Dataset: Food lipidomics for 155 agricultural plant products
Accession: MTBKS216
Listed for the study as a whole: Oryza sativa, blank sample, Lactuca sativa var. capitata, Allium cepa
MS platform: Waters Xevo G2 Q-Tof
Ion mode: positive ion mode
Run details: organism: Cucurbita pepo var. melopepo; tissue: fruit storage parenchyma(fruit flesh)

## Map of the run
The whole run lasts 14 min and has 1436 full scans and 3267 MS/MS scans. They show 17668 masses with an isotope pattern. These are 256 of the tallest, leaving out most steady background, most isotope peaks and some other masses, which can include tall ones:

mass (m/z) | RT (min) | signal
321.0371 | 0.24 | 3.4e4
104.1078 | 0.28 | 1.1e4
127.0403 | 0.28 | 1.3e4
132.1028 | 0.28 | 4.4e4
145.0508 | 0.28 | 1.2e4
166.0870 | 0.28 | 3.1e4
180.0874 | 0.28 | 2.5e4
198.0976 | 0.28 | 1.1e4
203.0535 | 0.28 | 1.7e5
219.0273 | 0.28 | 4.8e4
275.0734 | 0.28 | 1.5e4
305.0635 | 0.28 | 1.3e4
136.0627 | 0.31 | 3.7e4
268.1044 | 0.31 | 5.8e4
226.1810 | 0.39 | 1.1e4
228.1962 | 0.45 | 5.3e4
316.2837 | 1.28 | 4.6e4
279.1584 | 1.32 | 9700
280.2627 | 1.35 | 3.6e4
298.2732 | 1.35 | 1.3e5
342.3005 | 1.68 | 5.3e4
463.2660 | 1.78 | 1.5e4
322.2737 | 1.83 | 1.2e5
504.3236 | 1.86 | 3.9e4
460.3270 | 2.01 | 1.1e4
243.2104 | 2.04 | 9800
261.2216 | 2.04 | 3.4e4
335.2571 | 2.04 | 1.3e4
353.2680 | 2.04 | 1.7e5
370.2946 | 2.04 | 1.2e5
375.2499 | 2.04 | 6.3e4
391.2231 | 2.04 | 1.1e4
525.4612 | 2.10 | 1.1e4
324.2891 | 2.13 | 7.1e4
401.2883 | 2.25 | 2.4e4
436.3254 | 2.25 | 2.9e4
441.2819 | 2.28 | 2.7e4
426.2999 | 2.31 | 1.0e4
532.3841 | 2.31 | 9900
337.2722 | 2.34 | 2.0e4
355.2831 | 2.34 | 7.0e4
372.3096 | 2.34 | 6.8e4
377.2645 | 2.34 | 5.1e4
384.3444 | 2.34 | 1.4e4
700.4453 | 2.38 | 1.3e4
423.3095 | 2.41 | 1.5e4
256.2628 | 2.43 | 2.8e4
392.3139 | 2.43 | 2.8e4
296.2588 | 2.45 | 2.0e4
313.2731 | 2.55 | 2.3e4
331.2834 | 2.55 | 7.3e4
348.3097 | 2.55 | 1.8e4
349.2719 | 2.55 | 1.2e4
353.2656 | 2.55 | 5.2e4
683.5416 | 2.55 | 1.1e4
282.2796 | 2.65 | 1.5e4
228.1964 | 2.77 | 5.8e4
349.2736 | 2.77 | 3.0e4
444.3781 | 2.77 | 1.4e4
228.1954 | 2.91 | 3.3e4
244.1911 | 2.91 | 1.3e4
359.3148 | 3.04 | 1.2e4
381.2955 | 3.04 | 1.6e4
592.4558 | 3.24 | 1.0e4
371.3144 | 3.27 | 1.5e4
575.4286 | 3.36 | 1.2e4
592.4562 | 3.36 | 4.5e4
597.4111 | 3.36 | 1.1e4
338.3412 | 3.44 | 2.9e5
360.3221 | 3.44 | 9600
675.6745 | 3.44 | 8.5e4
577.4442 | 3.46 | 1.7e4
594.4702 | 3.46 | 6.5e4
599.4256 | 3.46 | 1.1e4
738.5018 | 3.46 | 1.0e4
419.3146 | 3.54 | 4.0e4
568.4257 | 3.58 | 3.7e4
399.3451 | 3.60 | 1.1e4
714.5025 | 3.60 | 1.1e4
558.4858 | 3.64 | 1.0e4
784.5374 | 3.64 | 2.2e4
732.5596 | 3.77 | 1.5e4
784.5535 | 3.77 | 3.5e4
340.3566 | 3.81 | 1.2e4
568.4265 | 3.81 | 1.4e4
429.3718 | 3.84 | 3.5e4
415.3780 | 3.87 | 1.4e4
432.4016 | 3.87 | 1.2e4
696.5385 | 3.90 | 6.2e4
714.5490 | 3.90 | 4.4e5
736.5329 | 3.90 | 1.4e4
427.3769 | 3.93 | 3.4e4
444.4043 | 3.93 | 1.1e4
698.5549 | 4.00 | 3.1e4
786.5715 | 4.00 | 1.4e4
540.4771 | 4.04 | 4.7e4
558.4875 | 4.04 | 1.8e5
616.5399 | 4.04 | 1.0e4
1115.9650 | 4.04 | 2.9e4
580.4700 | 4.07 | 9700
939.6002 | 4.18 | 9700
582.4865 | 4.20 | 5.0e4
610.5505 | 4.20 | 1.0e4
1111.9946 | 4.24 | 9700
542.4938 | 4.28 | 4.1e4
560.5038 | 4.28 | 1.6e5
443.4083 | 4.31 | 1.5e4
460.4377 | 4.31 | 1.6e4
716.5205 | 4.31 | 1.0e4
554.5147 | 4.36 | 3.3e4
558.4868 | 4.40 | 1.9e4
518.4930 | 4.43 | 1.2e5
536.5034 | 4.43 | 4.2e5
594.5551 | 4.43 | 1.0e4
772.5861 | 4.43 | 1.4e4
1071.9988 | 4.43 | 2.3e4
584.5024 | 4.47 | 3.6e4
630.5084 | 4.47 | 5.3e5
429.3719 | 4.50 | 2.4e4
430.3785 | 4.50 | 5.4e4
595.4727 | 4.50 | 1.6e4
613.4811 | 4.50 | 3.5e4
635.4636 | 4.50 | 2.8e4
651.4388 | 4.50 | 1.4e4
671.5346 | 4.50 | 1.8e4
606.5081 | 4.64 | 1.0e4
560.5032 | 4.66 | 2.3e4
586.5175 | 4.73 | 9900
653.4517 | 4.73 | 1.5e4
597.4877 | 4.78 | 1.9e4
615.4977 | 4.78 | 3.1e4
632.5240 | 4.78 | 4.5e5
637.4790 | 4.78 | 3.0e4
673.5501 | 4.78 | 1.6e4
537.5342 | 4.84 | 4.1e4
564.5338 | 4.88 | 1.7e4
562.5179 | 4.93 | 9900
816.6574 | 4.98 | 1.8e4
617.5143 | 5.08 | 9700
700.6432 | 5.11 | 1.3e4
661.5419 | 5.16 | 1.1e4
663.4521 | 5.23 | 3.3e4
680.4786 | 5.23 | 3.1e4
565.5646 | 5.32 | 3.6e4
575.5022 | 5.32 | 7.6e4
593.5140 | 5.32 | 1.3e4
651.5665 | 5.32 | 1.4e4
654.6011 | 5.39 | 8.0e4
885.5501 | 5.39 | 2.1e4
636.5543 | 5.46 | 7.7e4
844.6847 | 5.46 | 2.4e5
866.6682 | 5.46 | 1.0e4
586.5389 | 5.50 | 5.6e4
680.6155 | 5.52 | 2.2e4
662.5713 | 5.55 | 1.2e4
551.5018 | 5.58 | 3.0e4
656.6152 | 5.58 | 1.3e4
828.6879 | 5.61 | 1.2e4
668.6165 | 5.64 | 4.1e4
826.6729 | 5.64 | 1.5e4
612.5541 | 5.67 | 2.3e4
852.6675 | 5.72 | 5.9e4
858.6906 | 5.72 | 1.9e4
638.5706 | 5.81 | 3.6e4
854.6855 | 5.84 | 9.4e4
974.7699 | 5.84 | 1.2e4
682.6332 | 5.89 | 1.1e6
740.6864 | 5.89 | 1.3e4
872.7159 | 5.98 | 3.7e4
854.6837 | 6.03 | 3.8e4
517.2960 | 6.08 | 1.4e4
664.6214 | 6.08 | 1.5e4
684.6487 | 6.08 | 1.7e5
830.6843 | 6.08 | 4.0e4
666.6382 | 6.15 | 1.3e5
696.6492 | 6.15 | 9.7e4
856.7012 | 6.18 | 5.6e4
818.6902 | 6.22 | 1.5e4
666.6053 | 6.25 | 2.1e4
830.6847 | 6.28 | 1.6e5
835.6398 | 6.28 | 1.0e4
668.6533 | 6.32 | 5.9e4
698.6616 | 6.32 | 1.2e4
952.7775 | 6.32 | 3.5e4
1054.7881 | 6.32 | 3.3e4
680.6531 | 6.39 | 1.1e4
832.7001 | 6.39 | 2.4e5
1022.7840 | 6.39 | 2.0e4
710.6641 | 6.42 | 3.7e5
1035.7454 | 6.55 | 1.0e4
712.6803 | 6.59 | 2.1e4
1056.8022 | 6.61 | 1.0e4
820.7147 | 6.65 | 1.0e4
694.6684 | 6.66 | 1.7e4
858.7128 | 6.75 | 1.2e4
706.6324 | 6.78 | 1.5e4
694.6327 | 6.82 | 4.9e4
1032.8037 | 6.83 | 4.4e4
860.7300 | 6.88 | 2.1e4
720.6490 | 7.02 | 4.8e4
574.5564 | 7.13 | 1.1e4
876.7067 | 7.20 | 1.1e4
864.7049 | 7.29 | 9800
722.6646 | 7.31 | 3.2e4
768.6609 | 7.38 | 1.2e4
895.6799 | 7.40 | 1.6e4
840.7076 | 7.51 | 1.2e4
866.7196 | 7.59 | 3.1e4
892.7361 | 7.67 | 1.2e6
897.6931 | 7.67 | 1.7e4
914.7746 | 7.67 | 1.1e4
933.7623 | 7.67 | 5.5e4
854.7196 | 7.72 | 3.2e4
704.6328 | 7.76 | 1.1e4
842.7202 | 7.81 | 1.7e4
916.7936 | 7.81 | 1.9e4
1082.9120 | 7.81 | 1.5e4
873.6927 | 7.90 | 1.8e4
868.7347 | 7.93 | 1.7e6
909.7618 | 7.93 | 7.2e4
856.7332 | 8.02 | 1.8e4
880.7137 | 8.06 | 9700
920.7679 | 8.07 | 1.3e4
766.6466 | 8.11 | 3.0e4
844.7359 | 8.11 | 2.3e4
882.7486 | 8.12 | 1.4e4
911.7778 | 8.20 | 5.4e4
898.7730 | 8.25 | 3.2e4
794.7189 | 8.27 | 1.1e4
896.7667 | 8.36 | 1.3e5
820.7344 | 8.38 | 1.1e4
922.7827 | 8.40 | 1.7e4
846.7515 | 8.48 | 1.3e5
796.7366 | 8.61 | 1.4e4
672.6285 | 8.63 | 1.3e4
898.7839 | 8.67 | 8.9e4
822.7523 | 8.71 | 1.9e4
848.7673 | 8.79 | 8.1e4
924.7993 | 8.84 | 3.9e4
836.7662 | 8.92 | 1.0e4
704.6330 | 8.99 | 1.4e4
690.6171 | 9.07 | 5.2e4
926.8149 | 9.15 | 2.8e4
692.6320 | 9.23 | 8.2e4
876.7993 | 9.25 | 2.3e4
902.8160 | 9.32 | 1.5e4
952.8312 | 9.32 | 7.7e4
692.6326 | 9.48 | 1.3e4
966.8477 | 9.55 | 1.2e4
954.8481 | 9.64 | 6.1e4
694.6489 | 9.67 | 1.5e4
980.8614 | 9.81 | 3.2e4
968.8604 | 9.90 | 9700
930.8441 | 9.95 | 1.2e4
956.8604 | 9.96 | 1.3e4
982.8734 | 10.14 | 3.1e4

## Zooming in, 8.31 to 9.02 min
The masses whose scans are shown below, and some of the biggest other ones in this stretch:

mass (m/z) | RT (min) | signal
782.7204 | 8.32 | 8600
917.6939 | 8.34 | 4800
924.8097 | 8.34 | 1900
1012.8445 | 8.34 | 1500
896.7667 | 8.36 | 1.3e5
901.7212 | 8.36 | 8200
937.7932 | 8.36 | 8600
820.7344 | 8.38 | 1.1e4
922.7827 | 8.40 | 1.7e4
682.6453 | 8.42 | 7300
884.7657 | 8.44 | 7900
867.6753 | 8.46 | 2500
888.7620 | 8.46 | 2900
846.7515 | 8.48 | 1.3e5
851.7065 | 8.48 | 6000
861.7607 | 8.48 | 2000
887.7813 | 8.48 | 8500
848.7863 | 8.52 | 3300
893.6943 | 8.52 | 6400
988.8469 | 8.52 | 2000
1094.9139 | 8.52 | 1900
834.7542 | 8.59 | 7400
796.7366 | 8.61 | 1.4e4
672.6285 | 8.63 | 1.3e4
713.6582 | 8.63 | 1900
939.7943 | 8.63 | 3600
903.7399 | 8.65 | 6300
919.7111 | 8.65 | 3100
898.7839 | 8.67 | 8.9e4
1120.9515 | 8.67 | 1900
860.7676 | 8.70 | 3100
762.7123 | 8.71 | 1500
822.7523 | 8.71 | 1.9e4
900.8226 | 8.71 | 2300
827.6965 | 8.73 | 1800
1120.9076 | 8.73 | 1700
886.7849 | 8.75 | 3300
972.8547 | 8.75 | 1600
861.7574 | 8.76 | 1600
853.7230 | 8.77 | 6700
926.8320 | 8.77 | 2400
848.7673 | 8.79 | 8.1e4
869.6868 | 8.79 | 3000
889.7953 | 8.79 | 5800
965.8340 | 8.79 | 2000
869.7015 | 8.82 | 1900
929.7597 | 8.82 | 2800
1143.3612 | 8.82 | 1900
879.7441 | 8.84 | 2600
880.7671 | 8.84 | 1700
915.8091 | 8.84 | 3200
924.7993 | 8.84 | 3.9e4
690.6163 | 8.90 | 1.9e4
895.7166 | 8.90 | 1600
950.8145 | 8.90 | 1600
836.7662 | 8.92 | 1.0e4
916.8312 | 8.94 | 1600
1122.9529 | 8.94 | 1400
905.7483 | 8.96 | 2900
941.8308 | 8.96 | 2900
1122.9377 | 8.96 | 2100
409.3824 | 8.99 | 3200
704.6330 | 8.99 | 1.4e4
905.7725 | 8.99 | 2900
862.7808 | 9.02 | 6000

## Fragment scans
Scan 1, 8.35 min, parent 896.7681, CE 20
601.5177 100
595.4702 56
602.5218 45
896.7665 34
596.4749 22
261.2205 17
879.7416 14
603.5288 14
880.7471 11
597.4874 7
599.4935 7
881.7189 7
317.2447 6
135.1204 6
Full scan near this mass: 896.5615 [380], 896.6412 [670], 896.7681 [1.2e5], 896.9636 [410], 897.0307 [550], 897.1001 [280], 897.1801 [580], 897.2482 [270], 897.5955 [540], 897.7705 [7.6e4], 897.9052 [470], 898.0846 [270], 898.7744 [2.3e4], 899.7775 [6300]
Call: Level 3: TG 54:6 | C57H98O6 | [M+NH4]+. Sum composition; the individual chains are not resolved.
Peaks:
896.7665 C57H102NO6+ precursor
880.7471 C56H98NO6+ (CH4 lost)
879.7416 C57H99O6+ (NH3 lost)
603.5288 C39H71O4+
601.5177 C39H69O4+
597.4874 C39H65O4+
595.4702 C39H63O4+
317.2447 C21H33O2+
261.2205 C18H29O+

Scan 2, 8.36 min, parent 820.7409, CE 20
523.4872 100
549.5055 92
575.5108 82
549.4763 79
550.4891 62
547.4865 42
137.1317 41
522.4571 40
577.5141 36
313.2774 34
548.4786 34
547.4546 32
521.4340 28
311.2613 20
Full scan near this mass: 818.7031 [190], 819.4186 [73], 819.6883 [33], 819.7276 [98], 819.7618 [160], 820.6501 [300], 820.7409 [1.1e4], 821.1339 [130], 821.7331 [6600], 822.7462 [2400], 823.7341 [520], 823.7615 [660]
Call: Ion formula probably C51H98NO6+. Estimated probability 0.66.
Peaks:
577.5141 C37H69O4+
522.4571 C32H60NO4+
137.1317 C10H17+

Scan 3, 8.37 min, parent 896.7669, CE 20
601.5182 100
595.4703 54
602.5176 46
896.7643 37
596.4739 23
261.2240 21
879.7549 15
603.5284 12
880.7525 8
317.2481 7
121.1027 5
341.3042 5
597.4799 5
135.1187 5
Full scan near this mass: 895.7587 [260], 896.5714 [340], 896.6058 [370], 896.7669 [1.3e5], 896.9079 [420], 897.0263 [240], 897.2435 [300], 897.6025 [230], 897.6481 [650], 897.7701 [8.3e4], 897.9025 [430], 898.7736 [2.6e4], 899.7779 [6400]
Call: Composition C57H102NO6+; not identified further. Estimated probability 0.99.
Peaks:
896.7643 C57H102NO6+ precursor
602.5176 C38H68NO4+
601.5182 C39H69O4+
595.4703 C39H63O4+
341.3042 C21H41O3+
317.2481 C21H33O2+
261.2240 C18H29O+
121.1027 C9H13+

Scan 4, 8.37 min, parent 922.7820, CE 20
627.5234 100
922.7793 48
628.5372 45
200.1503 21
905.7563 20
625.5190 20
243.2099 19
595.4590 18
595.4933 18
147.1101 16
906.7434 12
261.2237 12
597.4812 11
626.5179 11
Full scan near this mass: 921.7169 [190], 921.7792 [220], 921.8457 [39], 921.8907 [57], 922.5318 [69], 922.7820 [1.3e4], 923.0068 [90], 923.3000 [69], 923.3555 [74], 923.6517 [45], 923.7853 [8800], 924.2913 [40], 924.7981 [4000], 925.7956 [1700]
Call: Composition C59H104NO6+; not identified further. Estimated probability 0.94.
Peaks:
922.7793 C59H104NO6+ precursor
905.7563 C59H101O6+ (NH3 lost)
626.5179 C40H68NO4+
625.5190 C41H69O4+
595.4933 C36H67O6+
261.2237 C18H29O+
243.2099 C18H27+

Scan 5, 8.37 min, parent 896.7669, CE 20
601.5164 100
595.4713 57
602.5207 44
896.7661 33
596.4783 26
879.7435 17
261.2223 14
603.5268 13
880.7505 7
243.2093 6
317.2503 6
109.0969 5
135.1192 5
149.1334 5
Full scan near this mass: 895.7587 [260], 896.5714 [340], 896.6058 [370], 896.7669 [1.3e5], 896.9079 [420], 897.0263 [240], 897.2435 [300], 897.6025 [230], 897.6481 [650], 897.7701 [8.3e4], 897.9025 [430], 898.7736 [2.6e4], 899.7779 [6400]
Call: Lipid: TG 54:6 (C57H98O6, [M+NH4]+).
Peaks:
896.7661 C57H102NO6+ precursor
879.7435 C57H99O6+ (NH3 lost)
601.5164 C39H69O4+
595.4713 C39H63O4+
317.2503 C21H33O2+
261.2223 C18H29O+
243.2093 C18H27+
149.1334 C11H17+

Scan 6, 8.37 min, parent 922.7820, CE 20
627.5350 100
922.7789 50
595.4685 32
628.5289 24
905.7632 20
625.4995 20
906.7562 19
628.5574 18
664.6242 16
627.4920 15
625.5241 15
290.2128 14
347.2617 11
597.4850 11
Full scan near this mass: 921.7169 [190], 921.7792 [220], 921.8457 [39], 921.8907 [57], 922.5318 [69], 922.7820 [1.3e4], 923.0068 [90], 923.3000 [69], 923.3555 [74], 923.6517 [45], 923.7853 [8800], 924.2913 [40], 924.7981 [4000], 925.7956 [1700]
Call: Composition C59H104NO6+; not identified further. Estimated probability 0.98.
Peaks:
922.7789 C59H104NO6+ precursor
906.7562 C58H100NO6+ (CH4 lost)
905.7632 C59H101O6+ (NH3 lost)
664.6242 C42H82NO4+
628.5289 C40H70NO4+
627.5350 C41H71O4+
627.4920 C40H67O5+
625.5241 C41H69O4+
597.4850 C39H65O4+
595.4685 C39H63O4+
290.2128 C18H28NO2+

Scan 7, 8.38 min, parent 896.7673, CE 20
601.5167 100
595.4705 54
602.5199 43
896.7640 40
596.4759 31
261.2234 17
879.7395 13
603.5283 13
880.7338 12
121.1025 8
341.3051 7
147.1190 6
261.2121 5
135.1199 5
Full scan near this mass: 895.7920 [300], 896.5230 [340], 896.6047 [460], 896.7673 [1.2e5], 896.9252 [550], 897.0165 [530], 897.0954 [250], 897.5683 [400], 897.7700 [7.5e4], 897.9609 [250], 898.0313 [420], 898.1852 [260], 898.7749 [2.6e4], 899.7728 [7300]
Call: Composition C57H102NO6+; not identified further. Estimated probability 0.99.
Peaks:
896.7640 C57H102NO6+ precursor
880.7338 C56H98NO6+ (CH4 lost)
879.7395 C57H99O6+ (NH3 lost)
601.5167 C39H69O4+
595.4705 C39H63O4+
341.3051 C21H41O3+
261.2234 C18H29O+
121.1025 C9H13+

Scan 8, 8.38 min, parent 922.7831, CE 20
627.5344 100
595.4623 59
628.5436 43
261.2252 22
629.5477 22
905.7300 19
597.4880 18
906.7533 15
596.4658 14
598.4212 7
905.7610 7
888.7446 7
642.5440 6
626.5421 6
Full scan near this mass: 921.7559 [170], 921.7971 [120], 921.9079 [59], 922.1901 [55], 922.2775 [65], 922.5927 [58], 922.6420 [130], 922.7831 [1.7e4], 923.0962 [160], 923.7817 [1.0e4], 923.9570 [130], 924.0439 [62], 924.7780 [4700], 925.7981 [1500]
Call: Composition C59H104NO6+; not identified further. Estimated probability 1.00.
Peaks:
906.7533 C58H100NO6+ (CH4 lost)
905.7610 C59H101O6+ (NH3 lost)
888.7446 C58H98NO5+
642.5440 C41H72NO4+
629.5477 C41H73O4+
627.5344 C41H71O4+
597.4880 C39H65O4+

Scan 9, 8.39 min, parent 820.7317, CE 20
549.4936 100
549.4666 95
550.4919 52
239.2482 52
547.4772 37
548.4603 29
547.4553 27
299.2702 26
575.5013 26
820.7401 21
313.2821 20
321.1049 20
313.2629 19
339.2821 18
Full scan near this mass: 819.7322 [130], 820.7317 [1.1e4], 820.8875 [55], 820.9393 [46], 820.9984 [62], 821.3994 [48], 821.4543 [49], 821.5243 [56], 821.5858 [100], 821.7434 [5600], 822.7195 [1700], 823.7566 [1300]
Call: Ion formula probably C51H98NO6+.

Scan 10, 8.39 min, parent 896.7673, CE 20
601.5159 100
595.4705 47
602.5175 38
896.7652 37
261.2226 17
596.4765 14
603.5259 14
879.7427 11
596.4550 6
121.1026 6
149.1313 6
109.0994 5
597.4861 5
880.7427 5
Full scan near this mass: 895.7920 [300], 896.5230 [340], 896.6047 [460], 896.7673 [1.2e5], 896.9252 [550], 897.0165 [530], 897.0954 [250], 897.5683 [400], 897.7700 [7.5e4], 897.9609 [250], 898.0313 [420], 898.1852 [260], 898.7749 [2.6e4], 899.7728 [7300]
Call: Composition C57H102NO6+; not identified further. Estimated probability 0.99.
Peaks:
896.7652 C57H102NO6+ precursor
880.7427 C56H98NO6+ (CH4 lost)
879.7427 C57H99O6+ (NH3 lost)
601.5159 C39H69O4+
597.4861 C39H65O4+
595.4705 C39H63O4+
261.2226 C18H29O+
149.1313 C11H17+
121.1026 C9H13+

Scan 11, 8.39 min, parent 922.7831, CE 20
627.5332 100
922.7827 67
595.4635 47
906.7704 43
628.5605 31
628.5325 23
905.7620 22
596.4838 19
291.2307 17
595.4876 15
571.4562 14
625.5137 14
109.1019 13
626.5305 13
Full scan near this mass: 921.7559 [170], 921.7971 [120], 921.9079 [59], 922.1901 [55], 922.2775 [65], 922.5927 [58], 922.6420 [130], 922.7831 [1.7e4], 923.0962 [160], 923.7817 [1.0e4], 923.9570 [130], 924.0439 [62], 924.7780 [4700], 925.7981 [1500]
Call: Composition C59H104NO6+; not identified further. Estimated probability 0.97. Likely class: Glycerolipids.
Peaks:
922.7827 C59H104NO6+ precursor
905.7620 C59H101O6+ (NH3 lost)
628.5325 C40H70NO4+
627.5332 C41H71O4+
626.5305 C37H72NO6+
625.5137 C41H69O4+
596.4838 C35H66NO6+
595.4876 C36H67O6+
291.2307 C19H31O2+
109.1019 C8H13+

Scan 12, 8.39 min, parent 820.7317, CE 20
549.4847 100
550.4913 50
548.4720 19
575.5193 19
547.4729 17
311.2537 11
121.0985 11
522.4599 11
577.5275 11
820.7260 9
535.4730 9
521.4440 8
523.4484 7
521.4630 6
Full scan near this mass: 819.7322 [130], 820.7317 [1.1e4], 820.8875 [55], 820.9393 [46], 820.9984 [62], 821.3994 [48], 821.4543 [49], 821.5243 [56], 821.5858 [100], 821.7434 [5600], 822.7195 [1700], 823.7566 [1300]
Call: Level 3: TG 48:2 | C51H94O6 | [M+NH4]+. Only the total of carbons and double bonds is known.
Peaks:
575.5193 C34H71O6+
549.4847 C35H65O4+
548.4720 C34H62NO4+
547.4729 C35H63O4+
535.4730 C34H63O4+

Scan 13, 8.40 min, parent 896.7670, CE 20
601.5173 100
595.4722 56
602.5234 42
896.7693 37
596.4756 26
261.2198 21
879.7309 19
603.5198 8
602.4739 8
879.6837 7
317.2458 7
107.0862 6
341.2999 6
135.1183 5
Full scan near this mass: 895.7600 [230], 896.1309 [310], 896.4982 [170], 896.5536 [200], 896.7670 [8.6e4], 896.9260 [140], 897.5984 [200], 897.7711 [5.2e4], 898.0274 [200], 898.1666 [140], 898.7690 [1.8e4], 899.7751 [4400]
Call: [M+NH4]+ of TG 54:6, C57H98O6 (rule-based lipid annotation). Sum composition; the individual chains are not resolved.
Peaks:
896.7693 C57H102NO6+ precursor
602.4739 C37H64NO5+
601.5173 C39H69O4+
595.4722 C39H63O4+
317.2458 C21H33O2+
261.2198 C18H29O+
135.1183 C10H15+
107.0862 C8H11+

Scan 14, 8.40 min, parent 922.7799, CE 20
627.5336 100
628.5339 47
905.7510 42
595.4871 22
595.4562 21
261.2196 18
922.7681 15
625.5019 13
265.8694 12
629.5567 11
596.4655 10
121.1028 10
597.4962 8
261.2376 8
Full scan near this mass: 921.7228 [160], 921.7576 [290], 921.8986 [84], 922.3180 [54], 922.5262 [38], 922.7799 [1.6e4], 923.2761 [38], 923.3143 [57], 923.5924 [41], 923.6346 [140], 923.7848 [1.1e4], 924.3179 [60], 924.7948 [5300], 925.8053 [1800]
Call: Composition C59H104NO6+; not identified further. Estimated probability 0.95.
Peaks:
905.7510 C59H101O6+ (NH3 lost)
628.5339 C40H70NO4+
627.5336 C41H71O4+
596.4655 C38H62NO4+
261.2196 C18H29O+

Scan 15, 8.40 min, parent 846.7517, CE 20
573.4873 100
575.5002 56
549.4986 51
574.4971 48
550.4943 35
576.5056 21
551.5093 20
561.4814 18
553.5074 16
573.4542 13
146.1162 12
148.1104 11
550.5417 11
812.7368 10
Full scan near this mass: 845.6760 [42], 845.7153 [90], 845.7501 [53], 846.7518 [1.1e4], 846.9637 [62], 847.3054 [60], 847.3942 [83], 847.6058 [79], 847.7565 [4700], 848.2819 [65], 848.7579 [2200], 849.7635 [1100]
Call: Composition C53H100NO6+; not identified further. Estimated probability 0.98.
Peaks:
575.5002 C37H67O4+
573.4873 C37H65O4+

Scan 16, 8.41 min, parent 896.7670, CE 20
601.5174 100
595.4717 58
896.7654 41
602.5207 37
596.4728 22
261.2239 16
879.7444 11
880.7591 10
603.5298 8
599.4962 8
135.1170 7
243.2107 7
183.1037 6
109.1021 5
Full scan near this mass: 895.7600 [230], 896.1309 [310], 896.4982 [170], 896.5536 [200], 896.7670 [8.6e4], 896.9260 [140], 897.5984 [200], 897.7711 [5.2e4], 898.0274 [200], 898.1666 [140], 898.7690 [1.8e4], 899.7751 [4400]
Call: Composition C57H102NO6+; not identified further. Estimated probability 0.99.
Peaks:
896.7654 C57H102NO6+ precursor
879.7444 C57H99O6+ (NH3 lost)
603.5298 C39H71O4+
601.5174 C39H69O4+
595.4717 C39H63O4+
261.2239 C18H29O+
243.2107 C18H27+
135.1170 C10H15+
109.1021 C8H13+

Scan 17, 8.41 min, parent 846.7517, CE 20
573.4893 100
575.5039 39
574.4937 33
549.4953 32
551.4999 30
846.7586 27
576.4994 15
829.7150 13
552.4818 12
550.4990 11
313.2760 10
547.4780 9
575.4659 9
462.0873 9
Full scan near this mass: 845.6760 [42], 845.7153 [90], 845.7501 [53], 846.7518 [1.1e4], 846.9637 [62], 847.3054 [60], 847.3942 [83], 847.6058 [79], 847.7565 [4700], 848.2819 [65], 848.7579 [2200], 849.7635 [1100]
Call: Lipid: TG 50:3 (C53H96O6, [M+NH4]+).
Peaks:
846.7586 C53H100NO6+ precursor
576.4994 C36H66NO4+
575.5039 C37H67O4+
575.4659 C36H63O5+
573.4893 C37H65O4+
551.4999 C35H67O4+

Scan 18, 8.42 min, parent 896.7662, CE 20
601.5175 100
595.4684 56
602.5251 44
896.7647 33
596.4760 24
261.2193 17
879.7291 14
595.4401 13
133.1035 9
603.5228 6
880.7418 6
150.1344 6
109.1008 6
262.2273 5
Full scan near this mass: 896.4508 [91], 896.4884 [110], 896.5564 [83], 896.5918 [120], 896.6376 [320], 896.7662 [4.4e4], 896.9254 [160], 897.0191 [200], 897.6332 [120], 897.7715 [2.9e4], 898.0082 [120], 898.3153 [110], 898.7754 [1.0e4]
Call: Level 3: TG 54:6 | C57H98O6 | [M+NH4]+.
Peaks:
896.7647 C57H102NO6+ precursor
880.7418 C56H98NO6+ (CH4 lost)
601.5175 C39H69O4+
595.4684 C39H63O4+
261.2193 C18H29O+
109.1008 C8H13+

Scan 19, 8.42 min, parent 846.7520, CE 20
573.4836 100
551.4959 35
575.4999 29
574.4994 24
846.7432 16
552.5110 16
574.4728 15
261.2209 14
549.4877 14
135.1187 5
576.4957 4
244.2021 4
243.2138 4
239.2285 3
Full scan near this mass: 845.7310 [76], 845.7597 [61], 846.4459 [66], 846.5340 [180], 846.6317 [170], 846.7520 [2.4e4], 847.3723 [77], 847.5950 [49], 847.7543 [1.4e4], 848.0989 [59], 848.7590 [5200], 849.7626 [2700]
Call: Composition C53H100NO6+; not identified further. Estimated probability 1.00.
Peaks:
576.4957 C36H66NO4+
575.4999 C37H67O4+
574.4994 C33H68NO6+
573.4836 C37H65O4+
549.4877 C35H65O4+
261.2209 C18H29O+

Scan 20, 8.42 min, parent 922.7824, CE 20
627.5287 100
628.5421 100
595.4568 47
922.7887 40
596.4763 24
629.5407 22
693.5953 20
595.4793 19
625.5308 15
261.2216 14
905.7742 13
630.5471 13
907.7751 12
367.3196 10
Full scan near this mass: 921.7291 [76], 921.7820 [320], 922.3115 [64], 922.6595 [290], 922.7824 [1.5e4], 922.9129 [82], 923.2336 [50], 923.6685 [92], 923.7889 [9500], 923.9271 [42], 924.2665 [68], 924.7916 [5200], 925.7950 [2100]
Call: Composition C59H104NO6+; not identified further. Estimated probability 0.97.
Peaks:
922.7887 C59H104NO6+ precursor
627.5287 C41H71O4+
367.3196 C23H43O3+
261.2216 C18H29O+

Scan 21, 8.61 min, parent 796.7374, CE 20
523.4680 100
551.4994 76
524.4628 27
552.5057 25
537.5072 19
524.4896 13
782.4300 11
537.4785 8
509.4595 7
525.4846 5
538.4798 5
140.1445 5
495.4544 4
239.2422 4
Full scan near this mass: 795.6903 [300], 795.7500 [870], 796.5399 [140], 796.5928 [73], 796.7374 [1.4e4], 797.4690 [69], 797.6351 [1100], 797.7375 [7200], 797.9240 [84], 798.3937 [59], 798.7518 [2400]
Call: Composition C49H98NO6+; not identified further. Estimated probability 0.96. Likely class: Glycerolipids.
Peaks:
551.4994 C35H67O4+
538.4798 C33H64NO4+
525.4846 C33H65O4+
524.4628 C32H62NO4+
523.4680 C33H63O4+
509.4595 C32H61O4+

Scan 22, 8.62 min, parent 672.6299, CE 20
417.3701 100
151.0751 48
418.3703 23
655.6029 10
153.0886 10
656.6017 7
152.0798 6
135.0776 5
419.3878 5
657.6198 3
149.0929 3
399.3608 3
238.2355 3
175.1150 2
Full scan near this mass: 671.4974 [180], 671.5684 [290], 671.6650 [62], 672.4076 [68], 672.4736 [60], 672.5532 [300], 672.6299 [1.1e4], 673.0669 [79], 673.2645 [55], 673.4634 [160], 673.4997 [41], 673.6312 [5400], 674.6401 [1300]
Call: Composition C44H82NO3+; not identified further. Estimated probability 1.00.
Peaks:
656.6017 C43H78NO3+ (CH4 lost)
655.6029 C44H79O3+ (NH3 lost)
419.3878 C28H51O2+
418.3703 C27H48NO2+
417.3701 C28H49O2+
151.0751 C9H11O2+

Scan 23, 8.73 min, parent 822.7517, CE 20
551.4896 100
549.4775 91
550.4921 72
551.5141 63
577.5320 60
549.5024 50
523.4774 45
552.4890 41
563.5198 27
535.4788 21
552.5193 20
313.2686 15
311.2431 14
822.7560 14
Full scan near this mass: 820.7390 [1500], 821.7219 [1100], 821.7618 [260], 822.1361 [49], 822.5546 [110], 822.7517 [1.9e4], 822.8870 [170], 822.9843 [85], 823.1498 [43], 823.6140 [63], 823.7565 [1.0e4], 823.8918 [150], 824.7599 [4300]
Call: Ion formula probably C51H100NO6+. Estimated probability 0.82.
Peaks:
822.7560 C51H100NO6+ precursor
523.4774 C33H63O4+

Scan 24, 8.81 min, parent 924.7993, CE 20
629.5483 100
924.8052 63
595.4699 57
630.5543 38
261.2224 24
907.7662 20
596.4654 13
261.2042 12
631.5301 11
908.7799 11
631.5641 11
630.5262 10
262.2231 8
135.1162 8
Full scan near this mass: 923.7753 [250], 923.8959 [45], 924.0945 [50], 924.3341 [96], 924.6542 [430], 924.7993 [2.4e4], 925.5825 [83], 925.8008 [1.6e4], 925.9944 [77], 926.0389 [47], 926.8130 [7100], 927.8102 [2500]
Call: Lipid: TG 56:6 (C59H102O6, [M+NH4]+). Only the total of carbons and double bonds is known.
Peaks:
924.8052 C59H106NO6+ precursor
631.5641 C41H75O4+
631.5301 C40H71O5+
629.5483 C41H73O4+
596.4654 C38H62NO4+
595.4699 C39H63O4+
261.2224 C18H29O+
261.2042 C14H29O4+
135.1162 C10H15+

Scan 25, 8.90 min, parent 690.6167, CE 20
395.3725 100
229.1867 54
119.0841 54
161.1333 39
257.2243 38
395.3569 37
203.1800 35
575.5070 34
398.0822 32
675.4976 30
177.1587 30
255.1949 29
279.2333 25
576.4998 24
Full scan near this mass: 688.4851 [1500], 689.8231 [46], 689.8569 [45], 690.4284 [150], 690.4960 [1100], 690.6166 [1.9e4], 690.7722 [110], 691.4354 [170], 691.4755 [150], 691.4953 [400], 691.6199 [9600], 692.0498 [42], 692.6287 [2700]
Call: Ion formula probably C47H80NO2+. Estimated probability 0.80.
Peaks:
279.2333 C18H31O2+
257.2243 C19H29+
203.1800 C15H23+
161.1333 C12H17+
119.0841 C9H11+

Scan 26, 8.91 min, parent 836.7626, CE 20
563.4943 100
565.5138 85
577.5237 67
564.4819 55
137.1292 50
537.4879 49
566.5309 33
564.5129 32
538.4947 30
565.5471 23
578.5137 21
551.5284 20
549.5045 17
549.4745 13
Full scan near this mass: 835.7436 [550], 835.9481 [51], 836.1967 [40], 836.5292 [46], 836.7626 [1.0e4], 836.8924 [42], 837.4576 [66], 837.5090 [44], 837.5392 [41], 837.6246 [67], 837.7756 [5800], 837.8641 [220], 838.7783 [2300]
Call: Ion formula probably C52H102NO6+. Estimated probability 0.82.
Peaks:
578.5137 C36H68NO4+
577.5237 C37H69O4+
565.5138 C36H69O4+
537.4879 C34H65O4+

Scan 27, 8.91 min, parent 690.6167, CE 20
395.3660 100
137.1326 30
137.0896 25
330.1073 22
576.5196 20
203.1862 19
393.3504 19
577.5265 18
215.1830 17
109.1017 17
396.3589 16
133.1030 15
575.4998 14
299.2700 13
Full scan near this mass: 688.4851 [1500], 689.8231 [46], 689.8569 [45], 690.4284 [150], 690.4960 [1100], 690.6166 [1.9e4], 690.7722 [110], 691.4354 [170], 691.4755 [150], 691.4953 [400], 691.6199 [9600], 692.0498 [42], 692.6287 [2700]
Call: Likely formula C47H76O2 ([M+NH4]+, ion C47H80NO2+). A better scan would help confirm this. Estimated probability 0.90.
Peaks:
576.5196 C40H66NO+
396.3589 C28H46N+
395.3660 C29H47+
393.3504 C29H45+
137.1326 C10H17+
109.1017 C8H13+
Possible structures for C47H76O2 [M+NH4]+ (probability):
CC=C(CCC(C)C1CCC2C3CC=C4CC(OC(=O)CCCCCCCC=CCC=CCC=CCC)CCC4(C)C3CCC12C)C(C)C (in silico): 0.15
other: 0.85

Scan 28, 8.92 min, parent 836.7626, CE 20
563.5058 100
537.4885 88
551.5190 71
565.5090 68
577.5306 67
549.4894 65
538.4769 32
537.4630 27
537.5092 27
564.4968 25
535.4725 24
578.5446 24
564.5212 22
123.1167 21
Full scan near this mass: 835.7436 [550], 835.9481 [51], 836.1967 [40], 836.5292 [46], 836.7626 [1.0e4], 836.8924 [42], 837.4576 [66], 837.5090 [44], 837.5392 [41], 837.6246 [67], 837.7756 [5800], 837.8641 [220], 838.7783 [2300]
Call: Ion formula probably C52H102NO6+. Estimated probability 0.88.
Peaks:
564.4968 C35H66NO4+
563.5058 C36H67O4+
549.4894 C35H65O4+
537.4885 C34H65O4+
535.4725 C34H63O4+
123.1167 C9H15+

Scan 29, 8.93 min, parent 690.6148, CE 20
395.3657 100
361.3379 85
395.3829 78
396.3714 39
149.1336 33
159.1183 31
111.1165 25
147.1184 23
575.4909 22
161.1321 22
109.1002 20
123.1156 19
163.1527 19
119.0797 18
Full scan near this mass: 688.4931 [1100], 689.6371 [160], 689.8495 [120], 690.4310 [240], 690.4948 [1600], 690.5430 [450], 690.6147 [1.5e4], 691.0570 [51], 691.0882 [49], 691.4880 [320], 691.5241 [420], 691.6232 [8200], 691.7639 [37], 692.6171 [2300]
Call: Likely formula C47H76O2 ([M+NH4]+, ion C47H80NO2+). Estimated probability 0.82. Likely class: Steroids and steroid derivatives.
Peaks:
395.3657 C29H47+
161.1321 C12H17+
159.1183 C12H15+
149.1336 C11H17+
147.1184 C11H15+
123.1156 C9H15+
111.1165 C8H15+
109.1002 C8H13+

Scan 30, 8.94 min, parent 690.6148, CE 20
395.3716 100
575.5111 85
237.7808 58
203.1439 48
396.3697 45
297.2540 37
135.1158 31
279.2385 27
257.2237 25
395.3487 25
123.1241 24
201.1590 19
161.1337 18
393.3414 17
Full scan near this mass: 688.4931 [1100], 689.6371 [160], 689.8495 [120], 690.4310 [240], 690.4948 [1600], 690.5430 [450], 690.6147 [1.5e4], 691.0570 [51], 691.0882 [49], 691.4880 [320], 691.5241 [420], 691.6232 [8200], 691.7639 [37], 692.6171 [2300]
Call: Ion formula probably C47H80NO2+. A better scan would help confirm this. Much of the strong signal is not assigned to this ion.

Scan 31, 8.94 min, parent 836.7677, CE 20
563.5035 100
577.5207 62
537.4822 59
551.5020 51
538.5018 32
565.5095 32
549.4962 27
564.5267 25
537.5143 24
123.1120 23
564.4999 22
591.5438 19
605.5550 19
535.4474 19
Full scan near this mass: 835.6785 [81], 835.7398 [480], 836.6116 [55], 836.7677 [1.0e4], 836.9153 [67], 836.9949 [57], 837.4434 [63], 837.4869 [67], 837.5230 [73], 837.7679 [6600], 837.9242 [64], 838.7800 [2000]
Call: Composition C52H102NO6+; not identified further. Estimated probability 0.98.
Peaks:
605.5550 C39H73O4+
577.5207 C37H69O4+
564.4999 C35H66NO4+
563.5035 C36H67O4+
551.5020 C35H67O4+

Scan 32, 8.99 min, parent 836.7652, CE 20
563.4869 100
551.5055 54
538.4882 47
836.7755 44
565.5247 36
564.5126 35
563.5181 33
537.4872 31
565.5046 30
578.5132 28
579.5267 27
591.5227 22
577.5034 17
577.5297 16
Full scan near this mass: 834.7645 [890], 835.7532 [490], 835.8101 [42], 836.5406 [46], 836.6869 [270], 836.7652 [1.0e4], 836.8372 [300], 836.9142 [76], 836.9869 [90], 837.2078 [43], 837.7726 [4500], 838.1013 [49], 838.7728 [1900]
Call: Ion formula probably C52H102NO6+. Estimated probability 0.84.
Peaks:
836.7755 C52H102NO6+ precursor
578.5132 C36H68NO4+
565.5247 C36H69O4+
551.5055 C35H67O4+
538.4882 C33H64NO4+
537.4872 C34H65O4+

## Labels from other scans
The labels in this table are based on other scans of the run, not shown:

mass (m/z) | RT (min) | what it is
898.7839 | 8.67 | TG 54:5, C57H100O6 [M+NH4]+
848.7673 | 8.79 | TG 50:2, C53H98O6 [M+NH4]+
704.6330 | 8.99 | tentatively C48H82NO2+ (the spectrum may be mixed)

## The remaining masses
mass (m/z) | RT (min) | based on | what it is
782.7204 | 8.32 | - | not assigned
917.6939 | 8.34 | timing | probably [M+K]+ of the molecule that gives 896.7667 (TG 54:6)
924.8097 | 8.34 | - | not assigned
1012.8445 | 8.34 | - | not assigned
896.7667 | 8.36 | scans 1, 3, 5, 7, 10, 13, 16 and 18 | TG 54:6, C57H98O6 [M+NH4]+
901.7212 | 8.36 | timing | probably [M+Na]+ of the molecule that gives 896.7667 (TG 54:6)
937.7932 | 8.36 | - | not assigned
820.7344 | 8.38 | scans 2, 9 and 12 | TG 48:2, C51H94O6 [M+NH4]+
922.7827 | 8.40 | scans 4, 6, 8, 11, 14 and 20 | C59H104NO6+
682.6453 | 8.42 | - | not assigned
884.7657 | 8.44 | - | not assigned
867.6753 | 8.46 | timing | probably [M+K]+ of the molecule that gives 846.7515 (TG 50:3)
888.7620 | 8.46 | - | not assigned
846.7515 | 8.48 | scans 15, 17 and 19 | TG 50:3, C53H96O6 [M+NH4]+
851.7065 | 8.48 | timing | probably [M+Na]+ of the molecule that gives 846.7515 (TG 50:3)
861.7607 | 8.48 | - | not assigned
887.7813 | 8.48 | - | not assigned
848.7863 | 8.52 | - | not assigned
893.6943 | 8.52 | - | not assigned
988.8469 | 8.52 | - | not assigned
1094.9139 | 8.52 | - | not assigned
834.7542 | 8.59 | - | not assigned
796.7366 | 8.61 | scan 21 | C49H98NO6+
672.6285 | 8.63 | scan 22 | C44H82NO3+
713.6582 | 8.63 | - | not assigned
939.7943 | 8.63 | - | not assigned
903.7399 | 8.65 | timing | probably [M+Na]+ of the molecule that gives 898.7839 (TG 54:5)
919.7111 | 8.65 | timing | probably [M+K]+ of the molecule that gives 898.7839 (TG 54:5)
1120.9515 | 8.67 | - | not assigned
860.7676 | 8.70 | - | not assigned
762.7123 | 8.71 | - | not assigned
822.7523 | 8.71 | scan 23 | tentatively C51H100NO6+
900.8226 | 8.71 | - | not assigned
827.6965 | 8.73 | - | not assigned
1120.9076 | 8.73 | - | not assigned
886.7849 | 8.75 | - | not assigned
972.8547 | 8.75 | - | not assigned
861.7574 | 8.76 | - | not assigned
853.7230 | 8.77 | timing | probably [M+Na]+ of the molecule that gives 848.7673 (TG 50:2)
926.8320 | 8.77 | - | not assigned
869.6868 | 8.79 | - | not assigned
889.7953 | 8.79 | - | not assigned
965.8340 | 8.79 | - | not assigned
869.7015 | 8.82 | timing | probably [M+K]+ of the molecule that gives 848.7673 (TG 50:2)
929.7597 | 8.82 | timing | probably [M+Na]+ of the molecule that gives 924.7993 (TG 56:6)
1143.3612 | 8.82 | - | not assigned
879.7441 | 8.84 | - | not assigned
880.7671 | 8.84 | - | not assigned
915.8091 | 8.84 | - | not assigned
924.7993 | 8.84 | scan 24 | TG 56:6, C59H102O6 [M+NH4]+
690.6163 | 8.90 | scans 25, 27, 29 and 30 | probably C47H76O2 [M+NH4]+
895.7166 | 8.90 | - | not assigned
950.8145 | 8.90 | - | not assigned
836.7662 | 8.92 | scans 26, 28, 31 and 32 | tentatively C52H102NO6+
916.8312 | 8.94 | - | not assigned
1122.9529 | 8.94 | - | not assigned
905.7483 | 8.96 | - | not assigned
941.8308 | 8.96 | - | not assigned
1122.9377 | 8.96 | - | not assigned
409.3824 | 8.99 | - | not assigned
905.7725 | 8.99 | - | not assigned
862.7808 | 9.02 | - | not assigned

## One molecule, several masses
- At 8.36 min, 3 masses probably come from one molecule, TG 54:6 (C57H98O6): 896.7667 [M+NH4]+, 901.7212 [M+Na]+ and 917.6939 [M+K]+.
- At 8.48 min, 3 masses probably come from one molecule, TG 50:3 (C53H96O6): 846.7515 [M+NH4]+, 851.7065 [M+Na]+ and 867.6753 [M+K]+.
- At 8.67 min, 3 masses probably come from one molecule, TG 54:5 (C57H100O6): 898.7839 [M+NH4]+, 903.7399 [M+Na]+ and 919.7111 [M+K]+.
- At 8.79 min, 3 masses probably come from one molecule, TG 50:2 (C53H98O6): 848.7673 [M+NH4]+, 853.7230 [M+Na]+ and 869.7015 [M+K]+.
- At 8.84 min, 2 masses probably come from one molecule, TG 56:6 (C59H102O6): 924.7993 [M+NH4]+ and 929.7597 [M+Na]+.